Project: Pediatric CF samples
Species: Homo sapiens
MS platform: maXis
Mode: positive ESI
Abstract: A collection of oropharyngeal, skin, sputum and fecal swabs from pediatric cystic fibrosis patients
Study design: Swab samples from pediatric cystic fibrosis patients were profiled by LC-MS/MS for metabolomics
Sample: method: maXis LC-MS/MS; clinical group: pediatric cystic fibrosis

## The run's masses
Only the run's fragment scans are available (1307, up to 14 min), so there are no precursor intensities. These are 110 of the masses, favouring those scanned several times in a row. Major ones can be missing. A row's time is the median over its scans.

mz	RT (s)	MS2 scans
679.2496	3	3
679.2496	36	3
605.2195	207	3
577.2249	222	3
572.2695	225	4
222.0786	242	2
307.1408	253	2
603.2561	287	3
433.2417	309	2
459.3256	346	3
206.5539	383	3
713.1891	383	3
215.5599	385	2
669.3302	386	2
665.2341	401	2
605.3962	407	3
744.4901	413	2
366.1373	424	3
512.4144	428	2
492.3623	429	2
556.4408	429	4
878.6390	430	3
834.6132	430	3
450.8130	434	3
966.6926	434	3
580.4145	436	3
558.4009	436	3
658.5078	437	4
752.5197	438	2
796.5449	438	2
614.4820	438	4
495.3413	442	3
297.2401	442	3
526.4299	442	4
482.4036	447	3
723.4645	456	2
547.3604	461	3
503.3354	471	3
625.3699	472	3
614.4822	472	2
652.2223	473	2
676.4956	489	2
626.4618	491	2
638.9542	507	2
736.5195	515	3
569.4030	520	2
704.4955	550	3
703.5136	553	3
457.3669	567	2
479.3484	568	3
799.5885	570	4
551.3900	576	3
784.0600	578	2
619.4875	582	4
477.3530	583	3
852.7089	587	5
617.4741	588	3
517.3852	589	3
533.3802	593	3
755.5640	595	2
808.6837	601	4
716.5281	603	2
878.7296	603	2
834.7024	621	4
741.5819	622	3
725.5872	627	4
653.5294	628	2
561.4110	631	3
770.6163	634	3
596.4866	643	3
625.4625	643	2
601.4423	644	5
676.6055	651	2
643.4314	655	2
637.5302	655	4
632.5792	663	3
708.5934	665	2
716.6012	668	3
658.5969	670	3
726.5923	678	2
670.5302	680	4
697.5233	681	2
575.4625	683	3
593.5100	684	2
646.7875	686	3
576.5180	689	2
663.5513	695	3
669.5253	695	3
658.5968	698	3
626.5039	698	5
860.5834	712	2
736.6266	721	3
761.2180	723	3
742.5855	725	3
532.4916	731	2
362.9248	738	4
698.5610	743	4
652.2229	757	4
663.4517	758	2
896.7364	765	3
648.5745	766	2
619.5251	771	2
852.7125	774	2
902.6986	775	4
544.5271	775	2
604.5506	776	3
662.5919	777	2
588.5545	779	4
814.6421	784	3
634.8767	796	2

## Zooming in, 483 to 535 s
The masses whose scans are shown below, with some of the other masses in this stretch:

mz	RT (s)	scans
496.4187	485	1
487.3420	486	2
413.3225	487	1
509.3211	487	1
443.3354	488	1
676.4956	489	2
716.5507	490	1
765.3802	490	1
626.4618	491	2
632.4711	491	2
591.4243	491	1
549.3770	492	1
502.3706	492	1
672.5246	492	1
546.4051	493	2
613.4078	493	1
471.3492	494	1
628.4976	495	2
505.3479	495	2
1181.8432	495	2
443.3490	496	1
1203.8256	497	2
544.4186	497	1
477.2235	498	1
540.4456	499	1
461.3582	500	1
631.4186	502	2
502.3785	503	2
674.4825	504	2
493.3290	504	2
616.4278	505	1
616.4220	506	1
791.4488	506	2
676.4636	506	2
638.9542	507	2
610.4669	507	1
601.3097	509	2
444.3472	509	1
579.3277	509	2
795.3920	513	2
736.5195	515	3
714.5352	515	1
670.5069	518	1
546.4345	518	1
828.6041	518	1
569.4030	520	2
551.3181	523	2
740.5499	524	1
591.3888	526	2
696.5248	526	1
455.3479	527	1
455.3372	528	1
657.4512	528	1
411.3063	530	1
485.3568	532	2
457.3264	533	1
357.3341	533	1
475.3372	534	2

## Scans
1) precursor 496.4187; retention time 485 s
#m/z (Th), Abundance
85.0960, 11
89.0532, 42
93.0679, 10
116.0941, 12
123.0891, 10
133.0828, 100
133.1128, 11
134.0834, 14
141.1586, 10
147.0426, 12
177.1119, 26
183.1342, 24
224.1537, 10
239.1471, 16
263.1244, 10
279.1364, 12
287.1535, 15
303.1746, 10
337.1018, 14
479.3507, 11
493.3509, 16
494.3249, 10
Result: Tentative composition C26H58NO7+. Much of the strong signal is not assigned to this ion.

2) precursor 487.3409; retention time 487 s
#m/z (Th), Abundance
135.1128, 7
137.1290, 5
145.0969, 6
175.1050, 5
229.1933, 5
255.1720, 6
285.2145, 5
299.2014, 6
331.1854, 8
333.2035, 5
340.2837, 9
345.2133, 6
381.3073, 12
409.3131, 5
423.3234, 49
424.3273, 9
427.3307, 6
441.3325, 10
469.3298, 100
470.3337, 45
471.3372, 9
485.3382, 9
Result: Composition C30H47O5+; not identified further. This scan alone may not settle the call.
Candidates for C30H46O5 [M+H]+, with the chance of each:
  Quillaic acid, CC1(C)CCC2(C(=O)O)C(O)CC3(C)C(=CCC4C5(C)CCC(O)C(C)(C=O)C5CCC43C)C2C1: 0.08
  CC1(C)CCC2(C(=O)O)CCC3(C)C(=CCC4C5(C)CC(O)OCC(C)(C=O)C5CCC43C)C2C1: 0.05
  other: 0.87

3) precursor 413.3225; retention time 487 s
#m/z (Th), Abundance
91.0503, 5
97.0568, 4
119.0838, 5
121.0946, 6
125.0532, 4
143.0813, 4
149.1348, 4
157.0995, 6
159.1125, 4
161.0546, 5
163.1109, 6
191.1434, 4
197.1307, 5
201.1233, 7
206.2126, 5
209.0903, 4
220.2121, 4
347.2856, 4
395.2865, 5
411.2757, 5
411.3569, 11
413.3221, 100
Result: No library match. No formula scored well. By mass alone: 159.1125 C7H15N2O2+, 143.0813 C6H11N2O2+.

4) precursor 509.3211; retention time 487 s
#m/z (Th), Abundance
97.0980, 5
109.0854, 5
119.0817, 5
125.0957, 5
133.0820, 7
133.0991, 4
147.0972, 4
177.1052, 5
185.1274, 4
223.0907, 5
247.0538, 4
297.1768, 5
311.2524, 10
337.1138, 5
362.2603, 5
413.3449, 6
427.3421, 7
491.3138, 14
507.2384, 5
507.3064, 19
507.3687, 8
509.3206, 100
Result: Composition C30H46NaO5+; not identified further. Another ion of the same compound would help confirm this.

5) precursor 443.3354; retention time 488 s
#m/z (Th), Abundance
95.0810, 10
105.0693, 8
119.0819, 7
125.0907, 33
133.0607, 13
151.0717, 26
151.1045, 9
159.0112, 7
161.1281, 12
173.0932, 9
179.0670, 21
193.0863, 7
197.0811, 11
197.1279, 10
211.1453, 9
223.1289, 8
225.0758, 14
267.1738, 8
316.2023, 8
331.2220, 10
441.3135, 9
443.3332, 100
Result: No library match. No formula scored well. By mass alone: 161.1281 C7H17N2O2+, 105.0693 C8H9+.

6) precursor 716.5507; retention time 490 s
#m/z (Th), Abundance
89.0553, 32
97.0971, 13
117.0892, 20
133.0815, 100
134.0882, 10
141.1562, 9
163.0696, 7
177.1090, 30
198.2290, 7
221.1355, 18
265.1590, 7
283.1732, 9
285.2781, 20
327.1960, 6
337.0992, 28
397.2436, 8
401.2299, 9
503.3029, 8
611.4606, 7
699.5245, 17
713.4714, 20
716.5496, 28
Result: Fragment formulas: 699.5245 C36H75O12+, 503.3029 C22H47O12+, 285.2781 C18H37O2+, 283.1732 C12H27O7+. Tentative composition C36H78NO12+. Much of the strong signal is not assigned to this ion.

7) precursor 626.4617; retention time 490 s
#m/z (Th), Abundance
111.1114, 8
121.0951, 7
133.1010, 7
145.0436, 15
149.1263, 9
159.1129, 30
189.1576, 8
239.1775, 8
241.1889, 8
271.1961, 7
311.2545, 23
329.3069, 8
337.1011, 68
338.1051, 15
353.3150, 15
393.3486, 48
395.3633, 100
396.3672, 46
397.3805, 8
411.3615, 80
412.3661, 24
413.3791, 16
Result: Tentative composition C35H64NO8+. This scan alone may not settle the call.

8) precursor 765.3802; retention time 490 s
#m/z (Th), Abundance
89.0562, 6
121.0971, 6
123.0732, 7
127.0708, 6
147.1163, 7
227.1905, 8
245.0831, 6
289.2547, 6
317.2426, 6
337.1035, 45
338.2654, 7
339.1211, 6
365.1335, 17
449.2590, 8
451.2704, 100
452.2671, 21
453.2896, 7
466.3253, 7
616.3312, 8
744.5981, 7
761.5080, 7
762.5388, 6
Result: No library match. No formula scored well. By mass alone: 147.1163 C11H15+, 121.0971 C4H13N2O2+.

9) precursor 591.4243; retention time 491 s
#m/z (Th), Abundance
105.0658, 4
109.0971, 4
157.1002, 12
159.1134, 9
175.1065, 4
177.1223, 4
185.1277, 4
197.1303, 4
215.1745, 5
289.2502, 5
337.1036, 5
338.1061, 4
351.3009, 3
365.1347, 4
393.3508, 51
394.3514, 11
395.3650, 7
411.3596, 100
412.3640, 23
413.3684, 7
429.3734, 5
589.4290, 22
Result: Ion C35H59O7+, likely [M+H]+ of C35H58O7; structure open.

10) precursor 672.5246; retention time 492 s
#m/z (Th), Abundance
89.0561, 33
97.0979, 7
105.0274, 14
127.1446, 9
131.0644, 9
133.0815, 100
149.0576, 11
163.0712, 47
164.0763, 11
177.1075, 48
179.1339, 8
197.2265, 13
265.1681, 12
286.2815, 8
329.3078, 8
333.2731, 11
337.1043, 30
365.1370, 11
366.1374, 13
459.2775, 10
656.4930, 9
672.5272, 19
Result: Assigned product ions: 656.4930 C33H70NO11+, 459.2775 C20H43O11+, 197.2265 C14H29+. Ion C34H74NO11+, likely [M+NH4]+ of C34H70O11; structure open. Much of the strong signal is not assigned to this ion.

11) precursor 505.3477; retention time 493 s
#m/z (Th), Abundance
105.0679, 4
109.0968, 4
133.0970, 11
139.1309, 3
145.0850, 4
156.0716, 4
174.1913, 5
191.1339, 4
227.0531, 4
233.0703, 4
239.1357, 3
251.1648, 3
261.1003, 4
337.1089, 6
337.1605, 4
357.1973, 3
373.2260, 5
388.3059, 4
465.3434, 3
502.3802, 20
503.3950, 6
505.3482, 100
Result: Tentative composition C30H49O6+. This scan alone may not settle the call.

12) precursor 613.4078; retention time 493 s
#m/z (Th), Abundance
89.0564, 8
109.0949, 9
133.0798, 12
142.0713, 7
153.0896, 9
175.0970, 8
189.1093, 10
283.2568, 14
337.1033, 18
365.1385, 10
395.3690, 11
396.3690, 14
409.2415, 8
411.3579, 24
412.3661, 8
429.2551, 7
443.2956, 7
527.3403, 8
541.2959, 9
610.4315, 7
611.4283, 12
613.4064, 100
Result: Elutes with scan 9, and together they fit one molecule, C35H58O7, as [M+H]+ there and [M+Na]+ here. That would make the ion C35H58NaO7+.

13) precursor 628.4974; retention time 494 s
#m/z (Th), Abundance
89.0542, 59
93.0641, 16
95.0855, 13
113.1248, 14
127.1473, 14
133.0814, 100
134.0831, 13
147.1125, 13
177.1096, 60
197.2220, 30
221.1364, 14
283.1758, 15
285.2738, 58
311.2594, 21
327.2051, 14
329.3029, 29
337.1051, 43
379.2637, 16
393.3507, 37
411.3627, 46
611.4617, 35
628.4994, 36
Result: Peaks explained: 329.3029 C20H41O3+, 127.1473 C9H19+, 95.0855 C7H11+. Tentative composition C32H70NO10+. Much of the strong signal is not assigned to this ion.

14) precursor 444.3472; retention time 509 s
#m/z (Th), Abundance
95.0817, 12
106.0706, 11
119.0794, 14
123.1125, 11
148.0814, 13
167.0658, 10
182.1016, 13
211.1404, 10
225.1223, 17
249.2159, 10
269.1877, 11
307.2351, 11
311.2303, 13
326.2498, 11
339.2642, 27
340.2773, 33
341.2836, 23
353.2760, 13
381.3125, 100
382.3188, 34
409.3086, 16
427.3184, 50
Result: Assigned ions: 427.3184 C28H43O3+, 409.3086 C28H41O2+, 381.3125 C27H41O+, 341.2836 C24H37O+. Tentative composition C28H46NO3+.

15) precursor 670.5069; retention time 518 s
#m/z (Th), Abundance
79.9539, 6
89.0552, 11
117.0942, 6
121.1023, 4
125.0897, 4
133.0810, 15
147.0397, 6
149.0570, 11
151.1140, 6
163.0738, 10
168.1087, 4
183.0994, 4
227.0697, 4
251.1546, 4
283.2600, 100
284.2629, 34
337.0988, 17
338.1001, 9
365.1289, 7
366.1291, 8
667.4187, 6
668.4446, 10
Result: Tentative composition C34H72NO11+. The call may need more than this one scan. Much of the strong signal is not assigned to this ion.

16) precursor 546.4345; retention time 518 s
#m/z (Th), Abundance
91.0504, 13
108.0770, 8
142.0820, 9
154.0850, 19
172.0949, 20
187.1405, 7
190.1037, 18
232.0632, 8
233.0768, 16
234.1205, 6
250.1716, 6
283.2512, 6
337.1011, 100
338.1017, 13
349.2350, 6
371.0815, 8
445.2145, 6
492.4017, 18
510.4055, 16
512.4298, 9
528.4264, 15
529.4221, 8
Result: Peaks explained: 528.4264 C30H58NO6+, 492.4017 C30H54NO4+, 154.0850 C8H12NO2+. Tentative composition C30H60NO7+. Much of the strong signal is not assigned to this ion.

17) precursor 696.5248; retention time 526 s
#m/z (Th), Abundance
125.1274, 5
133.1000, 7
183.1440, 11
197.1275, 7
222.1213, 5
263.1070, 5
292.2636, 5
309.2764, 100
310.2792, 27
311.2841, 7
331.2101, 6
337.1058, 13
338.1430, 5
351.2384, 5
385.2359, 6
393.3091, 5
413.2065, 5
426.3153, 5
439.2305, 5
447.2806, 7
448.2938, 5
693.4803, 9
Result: Ion C36H74NO11+, likely [M+NH4]+ of C36H70O11; structure open. This scan alone may not settle the call.
Candidates for C36H70O11 [M+NH4]+, with the chance of each:
  CCCCCCCCC=CCCCCCCCC(=O)OCCOCCOCCOCCOCCOCCOCCOCCOCCO: 0.39
  other: 0.61

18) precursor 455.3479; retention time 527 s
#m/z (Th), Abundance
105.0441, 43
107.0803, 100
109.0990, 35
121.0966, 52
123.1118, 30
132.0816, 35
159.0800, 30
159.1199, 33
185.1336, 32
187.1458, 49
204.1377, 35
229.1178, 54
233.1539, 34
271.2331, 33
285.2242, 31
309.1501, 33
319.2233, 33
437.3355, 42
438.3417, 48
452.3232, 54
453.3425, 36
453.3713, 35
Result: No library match. No formula scored well. By mass alone: 121.0966 C4H13N2O2+, 105.0441 C6H5N2+.

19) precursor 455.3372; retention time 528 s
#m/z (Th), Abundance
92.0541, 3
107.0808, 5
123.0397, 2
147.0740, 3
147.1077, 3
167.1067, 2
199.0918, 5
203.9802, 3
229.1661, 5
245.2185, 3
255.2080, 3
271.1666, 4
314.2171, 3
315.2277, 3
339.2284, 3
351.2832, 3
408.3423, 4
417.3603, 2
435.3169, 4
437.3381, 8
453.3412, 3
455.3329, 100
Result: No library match. No formula scored well. By mass alone: 167.1067 C10H15O2+, 107.0808 C3H11N2O2+.

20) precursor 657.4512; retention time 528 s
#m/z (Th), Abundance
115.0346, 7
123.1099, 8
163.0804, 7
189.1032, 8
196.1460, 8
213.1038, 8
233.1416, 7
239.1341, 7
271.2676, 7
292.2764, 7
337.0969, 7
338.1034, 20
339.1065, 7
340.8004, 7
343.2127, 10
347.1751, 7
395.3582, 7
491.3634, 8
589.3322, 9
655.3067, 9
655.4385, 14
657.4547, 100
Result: Composition C34H66NaO10+; not identified further. Another ion of the same compound would help confirm this.

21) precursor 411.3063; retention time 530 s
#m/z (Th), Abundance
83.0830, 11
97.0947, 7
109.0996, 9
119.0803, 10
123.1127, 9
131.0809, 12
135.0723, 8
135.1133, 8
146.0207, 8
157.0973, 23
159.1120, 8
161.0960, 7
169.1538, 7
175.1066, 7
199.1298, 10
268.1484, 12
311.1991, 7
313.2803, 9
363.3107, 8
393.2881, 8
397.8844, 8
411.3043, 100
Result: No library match. No formula scored well. By mass alone: 131.0809 C5H11N2O2+, 119.0803 C4H11N2O2+.

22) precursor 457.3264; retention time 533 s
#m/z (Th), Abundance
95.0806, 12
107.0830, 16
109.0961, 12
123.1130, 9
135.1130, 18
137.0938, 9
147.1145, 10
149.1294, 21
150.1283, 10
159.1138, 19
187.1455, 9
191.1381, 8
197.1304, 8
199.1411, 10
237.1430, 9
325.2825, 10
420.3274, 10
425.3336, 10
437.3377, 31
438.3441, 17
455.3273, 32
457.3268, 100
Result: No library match. No formula scored well.

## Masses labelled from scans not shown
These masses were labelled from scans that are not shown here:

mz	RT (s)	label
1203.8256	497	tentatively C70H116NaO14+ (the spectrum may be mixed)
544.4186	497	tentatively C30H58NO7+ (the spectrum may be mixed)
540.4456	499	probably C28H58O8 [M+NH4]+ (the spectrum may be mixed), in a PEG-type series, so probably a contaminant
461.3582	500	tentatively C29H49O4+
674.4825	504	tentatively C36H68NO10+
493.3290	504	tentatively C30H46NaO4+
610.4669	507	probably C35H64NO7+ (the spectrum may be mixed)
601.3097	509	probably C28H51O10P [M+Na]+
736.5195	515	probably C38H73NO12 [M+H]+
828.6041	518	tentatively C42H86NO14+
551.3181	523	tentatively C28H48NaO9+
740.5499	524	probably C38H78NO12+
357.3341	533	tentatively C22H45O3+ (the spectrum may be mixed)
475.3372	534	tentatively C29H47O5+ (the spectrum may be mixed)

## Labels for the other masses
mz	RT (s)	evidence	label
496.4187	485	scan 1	tentatively C26H58NO7+ (the spectrum may be mixed), in a PEG-type series, so probably a contaminant
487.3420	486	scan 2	probably C30H47O5+
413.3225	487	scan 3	not assigned
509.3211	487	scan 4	probably C30H46NaO5+
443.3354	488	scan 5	not assigned
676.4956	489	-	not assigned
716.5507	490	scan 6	tentatively C36H78NO12+ (the spectrum may be mixed), in a PEG-type series, so probably a contaminant
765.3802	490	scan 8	not assigned
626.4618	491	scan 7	tentatively C35H64NO8+
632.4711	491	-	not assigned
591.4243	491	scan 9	probably C35H58O7 [M+H]+
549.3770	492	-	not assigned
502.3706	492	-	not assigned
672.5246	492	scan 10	probably C34H70O11 [M+NH4]+ (the spectrum may be mixed), in a PEG-type series, so probably a contaminant
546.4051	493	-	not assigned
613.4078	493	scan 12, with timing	probably [M+Na]+ of the molecule that gives 591.4243 (C35H58O7)
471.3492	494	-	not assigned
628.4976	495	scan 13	tentatively C32H70NO10+ (the spectrum may be mixed), in a PEG-type series, so probably a contaminant
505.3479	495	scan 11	tentatively C30H49O6+
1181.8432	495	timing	probably [2M+H]+ of the molecule that gives 591.4243 (C35H58O7)
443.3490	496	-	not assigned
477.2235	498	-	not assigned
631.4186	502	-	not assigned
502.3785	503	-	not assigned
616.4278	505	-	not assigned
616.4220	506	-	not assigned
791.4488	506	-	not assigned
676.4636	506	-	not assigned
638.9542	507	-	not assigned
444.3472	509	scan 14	tentatively C28H46NO3+
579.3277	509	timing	probably [M+H]+ of the molecule that gives 601.3097 (C28H51O10P)
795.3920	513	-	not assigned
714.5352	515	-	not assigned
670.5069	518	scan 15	tentatively C34H72NO11+ (the spectrum may be mixed)
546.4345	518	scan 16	tentatively C30H60NO7+ (the spectrum may be mixed)
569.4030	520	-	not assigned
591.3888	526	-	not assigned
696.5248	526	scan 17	probably C36H70O11 [M+NH4]+
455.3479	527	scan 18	not assigned
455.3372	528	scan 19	not assigned
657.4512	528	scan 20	probably C34H66NaO10+
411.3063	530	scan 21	not assigned
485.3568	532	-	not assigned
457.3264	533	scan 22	not assigned

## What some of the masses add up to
- At 491 s, 3 masses probably come from one molecule, C35H58O7: 591.4243 [M+H]+, 613.4078 [M+Na]+ and 1181.8432 [2M+H]+.
- At 509 s, 2 masses probably come from one molecule, C28H51O10P: 601.3097 [M+Na]+ and 579.3277 [M+H]+.